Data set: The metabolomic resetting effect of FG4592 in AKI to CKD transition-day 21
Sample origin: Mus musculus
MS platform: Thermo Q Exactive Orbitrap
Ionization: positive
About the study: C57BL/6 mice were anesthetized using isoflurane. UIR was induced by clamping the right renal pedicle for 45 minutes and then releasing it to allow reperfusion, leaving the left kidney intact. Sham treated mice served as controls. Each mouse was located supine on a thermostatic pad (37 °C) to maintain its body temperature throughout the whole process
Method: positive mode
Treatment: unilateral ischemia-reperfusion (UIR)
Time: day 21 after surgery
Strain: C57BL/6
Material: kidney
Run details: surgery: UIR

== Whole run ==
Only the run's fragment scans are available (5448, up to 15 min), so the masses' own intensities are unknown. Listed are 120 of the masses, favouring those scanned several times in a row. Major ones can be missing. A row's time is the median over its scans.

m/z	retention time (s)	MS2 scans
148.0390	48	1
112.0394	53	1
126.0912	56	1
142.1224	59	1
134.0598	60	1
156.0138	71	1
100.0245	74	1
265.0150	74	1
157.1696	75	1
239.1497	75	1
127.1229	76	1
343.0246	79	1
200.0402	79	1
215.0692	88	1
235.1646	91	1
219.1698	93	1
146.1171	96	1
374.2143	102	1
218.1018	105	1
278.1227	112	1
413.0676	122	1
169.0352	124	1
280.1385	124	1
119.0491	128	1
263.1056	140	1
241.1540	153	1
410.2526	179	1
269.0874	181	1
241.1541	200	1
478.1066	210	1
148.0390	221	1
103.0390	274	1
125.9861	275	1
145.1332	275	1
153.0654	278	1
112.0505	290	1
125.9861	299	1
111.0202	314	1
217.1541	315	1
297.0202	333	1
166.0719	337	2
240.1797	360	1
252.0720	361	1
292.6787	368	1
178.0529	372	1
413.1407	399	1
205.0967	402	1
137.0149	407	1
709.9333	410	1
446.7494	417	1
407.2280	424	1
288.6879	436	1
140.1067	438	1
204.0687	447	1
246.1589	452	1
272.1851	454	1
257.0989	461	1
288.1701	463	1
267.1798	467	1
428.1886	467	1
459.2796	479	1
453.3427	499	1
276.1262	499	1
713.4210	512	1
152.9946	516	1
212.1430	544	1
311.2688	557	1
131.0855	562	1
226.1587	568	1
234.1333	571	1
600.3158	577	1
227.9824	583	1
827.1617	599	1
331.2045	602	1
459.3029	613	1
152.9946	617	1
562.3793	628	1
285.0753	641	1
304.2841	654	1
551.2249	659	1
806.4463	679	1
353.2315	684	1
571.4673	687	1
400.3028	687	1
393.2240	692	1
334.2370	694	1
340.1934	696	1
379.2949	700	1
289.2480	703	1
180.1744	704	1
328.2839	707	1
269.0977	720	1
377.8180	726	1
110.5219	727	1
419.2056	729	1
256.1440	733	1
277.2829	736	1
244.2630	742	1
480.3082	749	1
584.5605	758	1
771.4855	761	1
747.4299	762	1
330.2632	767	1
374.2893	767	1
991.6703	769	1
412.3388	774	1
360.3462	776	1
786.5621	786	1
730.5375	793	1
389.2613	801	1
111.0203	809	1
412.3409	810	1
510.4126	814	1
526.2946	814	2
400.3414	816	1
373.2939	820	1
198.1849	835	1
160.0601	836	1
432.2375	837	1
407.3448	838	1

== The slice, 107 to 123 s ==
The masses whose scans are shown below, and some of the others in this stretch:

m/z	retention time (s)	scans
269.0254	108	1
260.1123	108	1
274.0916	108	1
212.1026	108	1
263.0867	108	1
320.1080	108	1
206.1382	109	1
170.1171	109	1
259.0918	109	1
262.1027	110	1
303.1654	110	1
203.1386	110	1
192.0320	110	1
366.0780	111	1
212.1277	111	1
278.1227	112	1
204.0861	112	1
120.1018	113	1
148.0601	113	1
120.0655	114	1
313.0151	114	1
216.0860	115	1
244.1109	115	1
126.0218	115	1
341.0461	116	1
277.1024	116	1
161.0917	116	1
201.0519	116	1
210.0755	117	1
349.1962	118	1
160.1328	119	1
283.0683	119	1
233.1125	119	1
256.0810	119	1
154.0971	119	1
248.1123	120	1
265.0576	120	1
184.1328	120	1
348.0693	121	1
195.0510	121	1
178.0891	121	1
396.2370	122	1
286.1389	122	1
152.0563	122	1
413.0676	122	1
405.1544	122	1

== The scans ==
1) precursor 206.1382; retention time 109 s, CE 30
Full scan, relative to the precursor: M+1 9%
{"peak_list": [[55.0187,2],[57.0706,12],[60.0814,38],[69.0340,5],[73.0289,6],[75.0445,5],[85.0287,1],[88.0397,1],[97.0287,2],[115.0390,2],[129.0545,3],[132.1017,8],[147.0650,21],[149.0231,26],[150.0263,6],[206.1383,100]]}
Ion formula C9H20NO4+; adduct and structure open. Confidence 1.00.
Chance of each structure for C9H20NO4 [M]+: C[N+](C)(C)CCC(=O)OCC(O)CO (in silico), p=0.10; COC(=O)CC(O)C(O)C[N+](C)(C)C (in silico), p=0.07; not listed, p=0.83
Peak formulas, by exact mass: 55.0187: C3H3O+; 57.0706: C4H9+ (loss of C5H11NO4); 60.0814: C3H10N+ (loss of C6H10O4); 69.0340: C4H5O+; 73.0289: C3H5O2+ (loss of C6H15NO2); 75.0445: C3H7O2+ (loss of C6H13NO2); 97.0287: C5H5O2+; 129.0545: C6H9O3+; 132.1017: C6H14NO2+ (loss of C3H6O2); 147.0650: C6H11O4+ (loss of C3H9N); 206.1383: precursor

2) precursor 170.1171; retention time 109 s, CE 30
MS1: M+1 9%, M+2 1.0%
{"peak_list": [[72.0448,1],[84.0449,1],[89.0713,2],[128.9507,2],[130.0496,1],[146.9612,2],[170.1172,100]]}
Ion formula probably C9H16NO2+. This scan alone may not settle the call.

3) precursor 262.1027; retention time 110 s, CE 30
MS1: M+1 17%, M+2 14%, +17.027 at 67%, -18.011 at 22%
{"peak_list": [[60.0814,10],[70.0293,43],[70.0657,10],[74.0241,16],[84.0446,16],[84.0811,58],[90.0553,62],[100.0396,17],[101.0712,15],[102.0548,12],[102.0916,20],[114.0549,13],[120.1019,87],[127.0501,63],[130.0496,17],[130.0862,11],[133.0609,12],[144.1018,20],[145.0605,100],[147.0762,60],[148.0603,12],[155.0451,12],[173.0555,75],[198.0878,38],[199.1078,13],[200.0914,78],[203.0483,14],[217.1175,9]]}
Likely formula C9H15N3O6 ([M+H]+, ion C9H16N3O6+). Confidence 0.99.
Peak formulas, by exact mass: 60.0814: C3H10N+; 70.0293: C3H4NO+ (loss of C6H12N2O5); 70.0657: C4H8N+ (loss of C5H8N2O6); 74.0241: C2H4NO2+ (loss of C7H12N2O4); 84.0446: C4H6NO+ (loss of C5H10N2O5); 84.0811: C5H10N+ (loss of C4H6N2O6); 90.0553: C3H8NO2+ (loss of C6H8N2O4); 100.0396: C4H6NO2+ (loss of C5H10N2O4); 101.0712: C4H9N2O+ (loss of C5H7NO5); 102.0548: C4H8NO2+ (loss of C5H8N2O4); 102.0916: C5H12NO+ (loss of C4H4N2O5); 114.0549: C5H8NO2+ (loss of C4H8N2O4); 120.1019: C5H14NO2+ (loss of C4H2N2O4); 127.0501: C5H7N2O2+ (loss of C4H9NO4); 130.0496: C5H8NO3+ (loss of C4H8N2O3); 130.0862: C6H12NO2+ (loss of C3H4N2O4); 133.0609: C4H9N2O3+ (loss of C5H7NO3); 144.1018: C7H14NO2+ (loss of C2H2N2O4); 145.0605: C5H9N2O3+ (loss of C4H7NO3); 147.0762: C5H11N2O3+ (loss of C4H5NO3); 148.0603: C5H10NO4+ (loss of C4H6N2O2); 155.0451: C6H7N2O3+ (loss of C3H9NO3); 173.0555: C6H9N2O4+ (loss of C3H7NO2); 198.0878: C8H12N3O3+ (loss of CH2O2 + H2O)

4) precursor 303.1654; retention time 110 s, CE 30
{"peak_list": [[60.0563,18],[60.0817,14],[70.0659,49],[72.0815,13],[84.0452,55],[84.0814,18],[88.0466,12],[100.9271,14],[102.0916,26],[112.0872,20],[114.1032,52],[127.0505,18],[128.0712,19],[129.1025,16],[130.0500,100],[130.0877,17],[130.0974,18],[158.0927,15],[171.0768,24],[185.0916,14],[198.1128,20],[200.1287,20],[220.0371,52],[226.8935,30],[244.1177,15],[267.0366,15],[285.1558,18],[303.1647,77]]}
Precursor loses H2O to 285.1558. Low-mass fragments fit 171.0768 C7H11N2O3+, 158.0927 C6H12N3O2+, 130.0974 C5H12N3O+, 130.0500 C5H8NO3+, 129.1025 C6H13N2O+, 128.0712 C6H10NO2+, 127.0505 C5H7N2O2+, 112.0872 C5H10N3+, 102.0916 C5H12NO+, 84.0814 C5H10N+, 72.0815 C4H10N+. No confident formula. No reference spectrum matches.

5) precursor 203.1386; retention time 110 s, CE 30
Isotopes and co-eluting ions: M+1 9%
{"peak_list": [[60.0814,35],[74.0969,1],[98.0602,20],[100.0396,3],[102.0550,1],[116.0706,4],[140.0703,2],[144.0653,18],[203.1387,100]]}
Ion formula C9H19N2O3+; adduct and structure open. Confidence 1.00. Likely class: Carboxylic acids and derivatives.
Peak formulas, by exact mass: 60.0814: C3H10N+ (loss of C6H9NO3); 98.0602: C5H8NO+ (loss of C4H11NO2); 100.0396: C4H6NO2+ (loss of C5H13NO); 116.0706: C5H10NO2+ (loss of C4H9NO); 140.0703: C7H10NO2+; 144.0653: C6H10NO3+ (loss of C3H9N); 203.1387: precursor

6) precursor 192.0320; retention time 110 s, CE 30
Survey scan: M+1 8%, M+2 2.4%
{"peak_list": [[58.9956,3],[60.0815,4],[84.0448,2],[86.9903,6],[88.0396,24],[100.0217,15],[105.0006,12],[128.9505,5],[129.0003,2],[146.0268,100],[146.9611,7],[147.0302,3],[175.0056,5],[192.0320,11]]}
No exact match. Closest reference: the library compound, O=C(O)CC(NCCS)C(=O)O ([M+H]+ 194.0482), shifted by -2.0157 (-H2). So [M+H]+ of C6H9NO4S. Probably two fewer hydrogens (one more ring or double bond); the site is not known. Treat the relationship as a lead only.
Peak formulas, by exact mass: 58.9956: C2H3S+ (loss of C4H7NO4); 86.9903: C3H3OS+ (loss of C3H7NO3); 88.0396: C3H6NO2+ (loss of C3H4O2S); 100.0217: C4H6NS+ (loss of C2H4O4); 105.0006: C3H5O2S+ (loss of C3H5NO2); 129.0003: C5H5O2S+ (loss of CH5NO2); 146.0268: C5H8NO2S+ (loss of CH2O2); 192.0320: precursor

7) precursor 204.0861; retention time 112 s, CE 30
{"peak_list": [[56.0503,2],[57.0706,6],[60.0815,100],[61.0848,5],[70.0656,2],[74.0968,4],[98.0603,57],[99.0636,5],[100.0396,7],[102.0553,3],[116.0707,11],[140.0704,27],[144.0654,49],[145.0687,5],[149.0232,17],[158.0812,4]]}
Likely formula C8H13NO5 ([M+H]+, ion C8H14NO5+). Confidence 0.94. Likely class: Carboxylic acids and derivatives.
Chance of each structure for C8H13NO5 [M+H]+: N2-Acetyl-aminoadipate, CC(=O)NC(CCCC(=O)O)C(=O)O, p=0.10; not listed, p=0.90
Peak formulas, by exact mass: 57.0706: C4H9+ (loss of C4H5NO5); 60.0815: C3H10N+ (loss of C5H4O5); 98.0603: C5H8NO+ (loss of C3H6O4); 100.0396: C4H6NO2+ (loss of C4H8O3); 116.0707: C5H10NO2+ (loss of C3H4O3); 140.0704: C7H10NO2+ (loss of CH2O2 + H2O); 144.0654: C6H10NO3+ (loss of C2H4O2); 158.0812: C7H12NO3+ (loss of CH2O2)

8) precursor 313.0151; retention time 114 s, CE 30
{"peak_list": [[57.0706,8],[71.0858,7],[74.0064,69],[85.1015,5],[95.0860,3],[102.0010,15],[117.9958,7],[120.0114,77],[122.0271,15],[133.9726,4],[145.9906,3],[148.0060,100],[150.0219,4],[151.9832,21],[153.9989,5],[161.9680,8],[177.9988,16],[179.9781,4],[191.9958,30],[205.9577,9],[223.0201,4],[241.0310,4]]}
Likely formula C8H12N2O7S2 ([M+H]+, ion C8H13N2O7S2+). Confidence 0.99.
Chance of each structure for C8H12N2O7S2 [M+H]+: NC(CSSCC(NC(=O)C(=O)O)C(=O)O)C(=O)O, p=0.46; NC(CSSCC(N)C(=O)OC(=O)O)C(=O)OC=O, p=0.05; not listed, p=0.49
Peak formulas, by exact mass: 57.0706: C4H9+; 71.0858: C5H11+; 74.0064: C2H4NS+; 85.1015: C6H13+; 102.0010: C3H4NOS+; 117.9958: C3H4NO2S+ (loss of C5H9NO5S); 120.0114: C3H6NO2S+ (loss of C5H7NO5S); 122.0271: C3H8NO2S+ (loss of C5H5NO5S); 148.0060: C4H6NO3S+ (loss of C4H7NO4S); 179.9781: C4H6NO3S2+ (loss of C4H7NO4); 191.9958: C5H6NO5S+ (loss of C3H7NO2S); 205.9577: C5H4NO4S2+ (loss of C3H9NO3); 241.0310: C6H13N2O4S2+ (loss of C2O3)

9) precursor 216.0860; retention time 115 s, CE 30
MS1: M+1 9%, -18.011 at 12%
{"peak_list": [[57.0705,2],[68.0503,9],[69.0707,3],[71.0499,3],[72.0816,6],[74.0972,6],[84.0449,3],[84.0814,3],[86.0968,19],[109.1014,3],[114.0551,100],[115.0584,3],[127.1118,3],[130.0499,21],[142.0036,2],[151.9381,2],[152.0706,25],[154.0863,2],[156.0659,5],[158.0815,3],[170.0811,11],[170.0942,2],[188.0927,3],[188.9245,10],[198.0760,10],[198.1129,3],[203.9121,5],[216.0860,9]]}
Likely formula C9H13NO5 ([M+H]+, ion C9H14NO5+). Confidence 0.95. Likely class: Carboxylic acids and derivatives.
Peak formulas, by exact mass: 68.0503: C4H6N+ (loss of C5H8O5); 72.0816: C4H10N+ (loss of C5H4O5); 86.0968: C5H12N+ (loss of C4H2O5); 114.0551: C5H8NO2+ (loss of C4H6O3); 130.0499: C5H8NO3+ (loss of C4H6O2); 152.0706: C8H10NO2+ (loss of CH2O2 + H2O); 156.0659: C7H10NO3+ (loss of C2H4O2); 170.0811: C8H12NO3+ (loss of CH2O2); 198.0760: C9H12NO4+ (loss of H2O); 216.0860: precursor

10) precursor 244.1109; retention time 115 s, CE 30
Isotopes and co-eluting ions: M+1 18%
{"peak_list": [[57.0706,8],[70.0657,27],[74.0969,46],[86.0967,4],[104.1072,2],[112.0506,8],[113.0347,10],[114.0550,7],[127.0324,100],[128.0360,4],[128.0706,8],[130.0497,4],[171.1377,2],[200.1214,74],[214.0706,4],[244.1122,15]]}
Ion formula C10H18N3O2S+; adduct and structure open. Confidence 0.99.
Chance of each structure for C10H17N3O2S [M+H]+: CC[N+](C)(C)C(Cc1c[nH]c(=S)[nH]1)C(=O)[O-], p=0.12; not listed, p=0.88
Peak formulas, by exact mass: 57.0706: C4H9+ (loss of C6H9N3O2S); 70.0657: C4H8N+ (loss of C6H10N2O2S); 74.0969: C4H12N+ (loss of C6H6N2O2S); 112.0506: C4H6N3O+ (loss of C6H12OS); 113.0347: C4H5N2O2+ (loss of C6H13NS); 114.0550: C5H8NO2+ (loss of C5H10N2S); 127.0324: C5H7N2S+ (loss of C5H11NO2); 128.0706: C6H10NO2+ (loss of C4H8N2S); 200.1214: C9H18N3S+ (loss of CO2); 244.1122: precursor

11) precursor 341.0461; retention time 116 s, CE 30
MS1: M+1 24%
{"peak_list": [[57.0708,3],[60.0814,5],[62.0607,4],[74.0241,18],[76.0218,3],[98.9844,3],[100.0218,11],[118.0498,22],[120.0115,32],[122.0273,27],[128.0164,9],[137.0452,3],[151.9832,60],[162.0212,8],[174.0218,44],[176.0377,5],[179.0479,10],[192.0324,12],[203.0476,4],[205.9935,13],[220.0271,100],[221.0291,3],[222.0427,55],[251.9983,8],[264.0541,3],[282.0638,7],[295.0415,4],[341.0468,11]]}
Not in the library, but it fragments like a known compound (CC(NC(CSSCC(N)C(=O)O)C(=O)O)C(=O)O) offset by +27.9949 = +CO. Ion C10H17N2O7S2+, neutral C10H16N2O7S2. The link is tentative.
Peak formulas, by exact mass: 74.0241: C2H4NO2+; 100.0218: C4H6NS+; 118.0498: C4H8NO3+; 120.0115: C3H6NO2S+; 122.0273: C3H8NO2S+; 128.0164: C5H6NOS+; 174.0218: C6H8NO3S+ (loss of C4H9NO4S); 176.0377: C6H10NO3S+ (loss of C4H7NO4S); 192.0324: C6H10NO4S+ (loss of C4H7NO3S); 220.0271: C7H10NO5S+ (loss of C3H7NO2S); 222.0427: C7H12NO5S+ (loss of C3H5NO2S); 295.0415: C9H15N2O5S2+ (loss of CH2O2); 341.0468: precursor

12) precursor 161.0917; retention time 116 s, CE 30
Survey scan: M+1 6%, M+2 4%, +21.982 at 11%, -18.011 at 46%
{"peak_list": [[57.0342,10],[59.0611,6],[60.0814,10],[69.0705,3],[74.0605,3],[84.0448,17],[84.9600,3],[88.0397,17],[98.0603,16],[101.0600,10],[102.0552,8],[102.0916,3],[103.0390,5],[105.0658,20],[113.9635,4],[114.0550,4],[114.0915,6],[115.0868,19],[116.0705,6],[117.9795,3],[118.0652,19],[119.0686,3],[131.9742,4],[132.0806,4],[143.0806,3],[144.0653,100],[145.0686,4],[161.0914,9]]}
Likely formula C6H12N2O3 ([M+H]+, ion C6H13N2O3+). Confidence 0.85. Likely class: Carboxylic acids and derivatives.
Chance of each structure for C6H12N2O3 [M+H]+: 2-amino-3-(propanoylamino)propanoic acid, CCC(=O)NCC(N)C(=O)O, p=0.15; not listed, p=0.85
Peak formulas, by exact mass: 57.0342: C3H5O+ (loss of C3H8N2O2); 59.0611: C2H7N2+ (loss of C4H6O3); 60.0814: C3H10N+ (loss of C3H3NO3); 84.0448: C4H6NO+ (loss of C2H7NO2); 88.0397: C3H6NO2+ (loss of C3H7NO); 98.0603: C5H8NO+ (loss of CH5NO2); 101.0600: C5H9O2+ (loss of CH4N2O); 102.0552: C4H8NO2+ (loss of C2H5NO); 103.0390: C4H7O3+ (loss of C2H6N2); 105.0658: C3H9N2O2+ (loss of C3H4O); 115.0868: C5H11N2O+ (loss of CH2O2); 116.0705: C5H10NO2+ (loss of CH3NO); 144.0653: C6H10NO3+ (loss of NH3); 161.0914: precursor

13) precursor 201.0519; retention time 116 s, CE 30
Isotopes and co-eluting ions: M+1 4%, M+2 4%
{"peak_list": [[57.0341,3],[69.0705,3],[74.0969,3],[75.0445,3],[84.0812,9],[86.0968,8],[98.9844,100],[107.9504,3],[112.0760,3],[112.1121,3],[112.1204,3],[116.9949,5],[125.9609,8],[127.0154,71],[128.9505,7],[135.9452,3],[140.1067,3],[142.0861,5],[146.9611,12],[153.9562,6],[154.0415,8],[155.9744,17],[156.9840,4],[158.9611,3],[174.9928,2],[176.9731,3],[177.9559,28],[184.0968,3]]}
Likely formula C5H13O6P ([M+H]+, ion C5H14O6P+). Confidence 0.91.
Chance of each structure for C5H13O6P [M+H]+: 1,3-dihydroxypropan-2-yl ethyl hydrogen phosphate, CCOP(=O)(O)OC(CO)CO, p=0.09; 2,3-dihydroxypropyl ethyl hydrogen phosphate, CCOP(=O)(O)OCC(O)CO, p=0.08; not listed, p=0.83
Peak formulas, by exact mass: 98.9844: H4O4P+ (loss of C5H10O2); 116.9949: H6O5P+ (loss of C5H8O); 127.0154: C2H8O4P+ (loss of C3H6O2)

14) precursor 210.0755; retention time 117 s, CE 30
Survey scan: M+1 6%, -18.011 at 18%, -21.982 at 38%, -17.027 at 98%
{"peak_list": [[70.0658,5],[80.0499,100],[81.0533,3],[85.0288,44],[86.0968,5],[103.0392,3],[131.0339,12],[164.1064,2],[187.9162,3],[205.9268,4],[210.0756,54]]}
Likely formula C10H12NO4 ([M]+, ion C10H12NO4+). Confidence 0.91.
Chance of each structure for C10H12NO4 [M]+: O=C(O)CCC(C(=O)O)[n+]1ccccc1 (in silico), p=0.22; not listed, p=0.78
Peak formulas, by exact mass: 70.0658: C4H8N+ (loss of C6H4O4); 80.0499: C5H6N+ (loss of C5H6O4); 85.0288: C4H5O2+ (loss of C6H7NO2); 131.0339: C5H7O4+ (loss of C5H5N); 210.0756: precursor

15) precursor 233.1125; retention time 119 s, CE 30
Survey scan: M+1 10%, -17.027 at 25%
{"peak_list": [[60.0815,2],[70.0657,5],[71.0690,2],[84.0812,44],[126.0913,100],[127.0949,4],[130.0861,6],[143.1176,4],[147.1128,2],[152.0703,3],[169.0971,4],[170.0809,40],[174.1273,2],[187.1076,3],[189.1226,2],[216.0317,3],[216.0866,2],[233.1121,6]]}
Comes out with scan 9, and the two masses fit one molecule, C9H13NO5, as [M+H]+ there and [M+NH4]+ here. That would make the ion C9H17N2O5+.
Chance of each structure for C9H16N2O5 [M+H]+: 2-amino-6-[(2-carboxyacetyl)amino]hexanoic acid, NC(CCCCNC(=O)CC(=O)O)C(=O)O, p=0.24; not listed, p=0.76
Peak formulas, by exact mass: 70.0657: C4H8N+ (loss of C5H9NO5); 84.0812: C5H10N+ (loss of C4H7NO5); 126.0913: C7H12NO+ (loss of C2H5NO4); 130.0861: C6H12NO2+ (loss of C3H5NO3); 170.0809: C8H12NO3+ (loss of CH5NO2); 233.1121: precursor

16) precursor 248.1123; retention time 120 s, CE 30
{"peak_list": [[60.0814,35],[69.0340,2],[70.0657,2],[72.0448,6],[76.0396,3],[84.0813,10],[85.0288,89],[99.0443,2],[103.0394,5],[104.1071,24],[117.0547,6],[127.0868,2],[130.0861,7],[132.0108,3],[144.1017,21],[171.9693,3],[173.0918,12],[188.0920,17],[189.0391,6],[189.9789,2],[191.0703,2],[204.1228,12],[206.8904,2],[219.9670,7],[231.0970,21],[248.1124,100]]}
Level 3: CAR 3:1;O2 | C10H17NO6 | [M+H]+.
Peak formulas, by exact mass: 60.0814: C3H10N+ (loss of C7H8O6); 72.0448: C3H6NO+ (loss of C7H12O5); 84.0813: C5H10N+ (loss of C5H8O6); 85.0288: C4H5O2+ (loss of C6H13NO4); 103.0394: C4H7O3+ (loss of C6H11NO3); 104.1071: C5H14NO+ (loss of C5H4O5); 117.0547: C5H9O3+ (loss of C5H9NO3); 130.0861: C6H12NO2+ (loss of C4H6O4); 144.1017: C7H14NO2+ (loss of C3H4O4); 188.0920: C8H14NO4+ (loss of C2H4O2); 189.0391: C7H9O6+ (loss of C3H9N); 204.1228: C9H18NO4+ (loss of CO2); 248.1124: precursor

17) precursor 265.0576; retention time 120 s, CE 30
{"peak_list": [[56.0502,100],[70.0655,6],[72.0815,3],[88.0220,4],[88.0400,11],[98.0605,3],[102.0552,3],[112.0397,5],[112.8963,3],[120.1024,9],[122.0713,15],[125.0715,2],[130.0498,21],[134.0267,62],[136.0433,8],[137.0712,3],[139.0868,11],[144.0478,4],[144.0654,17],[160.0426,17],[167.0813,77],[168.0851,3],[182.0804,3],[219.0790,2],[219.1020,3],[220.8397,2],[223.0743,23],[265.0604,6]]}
Ion formula C8H14N2O6P+; adduct and structure open. This ion alone may not settle the call. Confidence 0.93.
Peak formulas, by exact mass: 56.0502: C3H6N+; 70.0655: C4H8N+ (loss of C4H6NO6P); 88.0400: C3H6NO2+ (loss of C5H8NO4P); 112.0397: C5H6NO2+ (loss of C3H8NO4P); 120.1024: C5H14NO2+ (loss of C3NO4P); 130.0498: C5H8NO3+ (loss of C3H6NO3P); 139.0868: C7H11N2O+ (loss of CH3O5P); 144.0654: C6H10NO3+ (loss of C2H4NO3P); 167.0813: C8H11N2O2+ (loss of H3PO4); 265.0604: precursor

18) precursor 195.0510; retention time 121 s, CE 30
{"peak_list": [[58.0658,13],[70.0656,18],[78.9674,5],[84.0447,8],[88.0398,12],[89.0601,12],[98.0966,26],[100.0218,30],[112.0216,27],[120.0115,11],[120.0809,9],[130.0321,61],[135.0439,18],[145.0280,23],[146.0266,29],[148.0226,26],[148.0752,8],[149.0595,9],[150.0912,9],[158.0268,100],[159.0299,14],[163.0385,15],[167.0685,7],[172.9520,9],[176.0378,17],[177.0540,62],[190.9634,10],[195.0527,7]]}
Low-mass fragments fit 89.0601 C4H9O2+, 88.0398 C3H6NO2+, 84.0447 C4H6NO+. No confident formula. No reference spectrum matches. The spectrum may be mixed.

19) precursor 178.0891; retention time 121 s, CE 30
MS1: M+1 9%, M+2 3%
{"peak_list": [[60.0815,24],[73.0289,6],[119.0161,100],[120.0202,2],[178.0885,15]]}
Ion formula C7H16NO2S+; adduct and structure open. Confidence 1.00.
Peak formulas, by exact mass: 60.0815: C3H10N+ (loss of C4H6O2S); 73.0289: C3H5O2+ (loss of C4H11NS); 119.0161: C4H7O2S+ (loss of C3H9N); 178.0885: precursor

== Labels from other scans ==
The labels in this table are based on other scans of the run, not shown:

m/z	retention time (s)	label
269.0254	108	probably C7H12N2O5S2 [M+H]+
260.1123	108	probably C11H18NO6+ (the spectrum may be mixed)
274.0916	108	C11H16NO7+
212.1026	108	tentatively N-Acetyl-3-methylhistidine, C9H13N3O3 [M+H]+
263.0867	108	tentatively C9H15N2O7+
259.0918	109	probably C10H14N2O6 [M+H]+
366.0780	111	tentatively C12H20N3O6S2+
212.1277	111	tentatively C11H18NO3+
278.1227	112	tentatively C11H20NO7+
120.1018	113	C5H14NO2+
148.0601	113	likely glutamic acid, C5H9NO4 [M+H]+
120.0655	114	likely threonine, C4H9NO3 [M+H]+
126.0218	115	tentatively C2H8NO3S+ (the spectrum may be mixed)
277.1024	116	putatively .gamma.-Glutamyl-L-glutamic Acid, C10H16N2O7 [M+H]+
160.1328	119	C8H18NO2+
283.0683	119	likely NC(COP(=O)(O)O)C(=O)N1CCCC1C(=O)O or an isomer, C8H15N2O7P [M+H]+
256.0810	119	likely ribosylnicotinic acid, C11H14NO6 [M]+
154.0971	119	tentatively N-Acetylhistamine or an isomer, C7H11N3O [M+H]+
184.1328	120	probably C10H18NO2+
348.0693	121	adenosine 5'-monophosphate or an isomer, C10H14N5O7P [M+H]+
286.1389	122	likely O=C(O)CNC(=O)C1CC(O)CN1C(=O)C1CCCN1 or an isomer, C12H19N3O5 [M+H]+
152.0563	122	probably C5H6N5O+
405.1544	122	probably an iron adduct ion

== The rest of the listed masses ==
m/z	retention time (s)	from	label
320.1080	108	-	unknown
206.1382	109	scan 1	C9H20NO4+
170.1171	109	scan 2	tentatively C9H16NO2+
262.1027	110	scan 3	probably C9H15N3O6 [M+H]+
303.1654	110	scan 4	unknown
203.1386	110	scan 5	C9H19N2O3+
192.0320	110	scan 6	probably C6H9NO4S [M+H]+
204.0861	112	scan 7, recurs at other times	probably C8H13NO5 [M+H]+ (perhaps background, or a peak's tail)
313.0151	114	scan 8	probably C8H12N2O7S2 [M+H]+
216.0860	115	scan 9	probably C9H13NO5 [M+H]+
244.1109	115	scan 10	C10H18N3O2S+
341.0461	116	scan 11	C10H17N2O7S2+
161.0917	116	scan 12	probably C6H12N2O3 [M+H]+
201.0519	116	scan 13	probably C5H13O6P [M+H]+
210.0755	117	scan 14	probably C10H12NO4 [M]+
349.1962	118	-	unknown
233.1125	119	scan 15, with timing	probably [M+NH4]+ of the molecule that gives 216.0860 (C9H13NO5)
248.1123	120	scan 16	CAR 3:1;O2, C10H17NO6 [M+H]+
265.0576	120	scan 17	probably C8H14N2O6P+
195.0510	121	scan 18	unknown
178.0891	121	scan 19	C7H16NO2S+
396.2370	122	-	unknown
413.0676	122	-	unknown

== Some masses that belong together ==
- At 115 s, 2 masses probably come from one molecule, C9H13NO5: 216.0860 [M+H]+ and 233.1125 [M+NH4]+.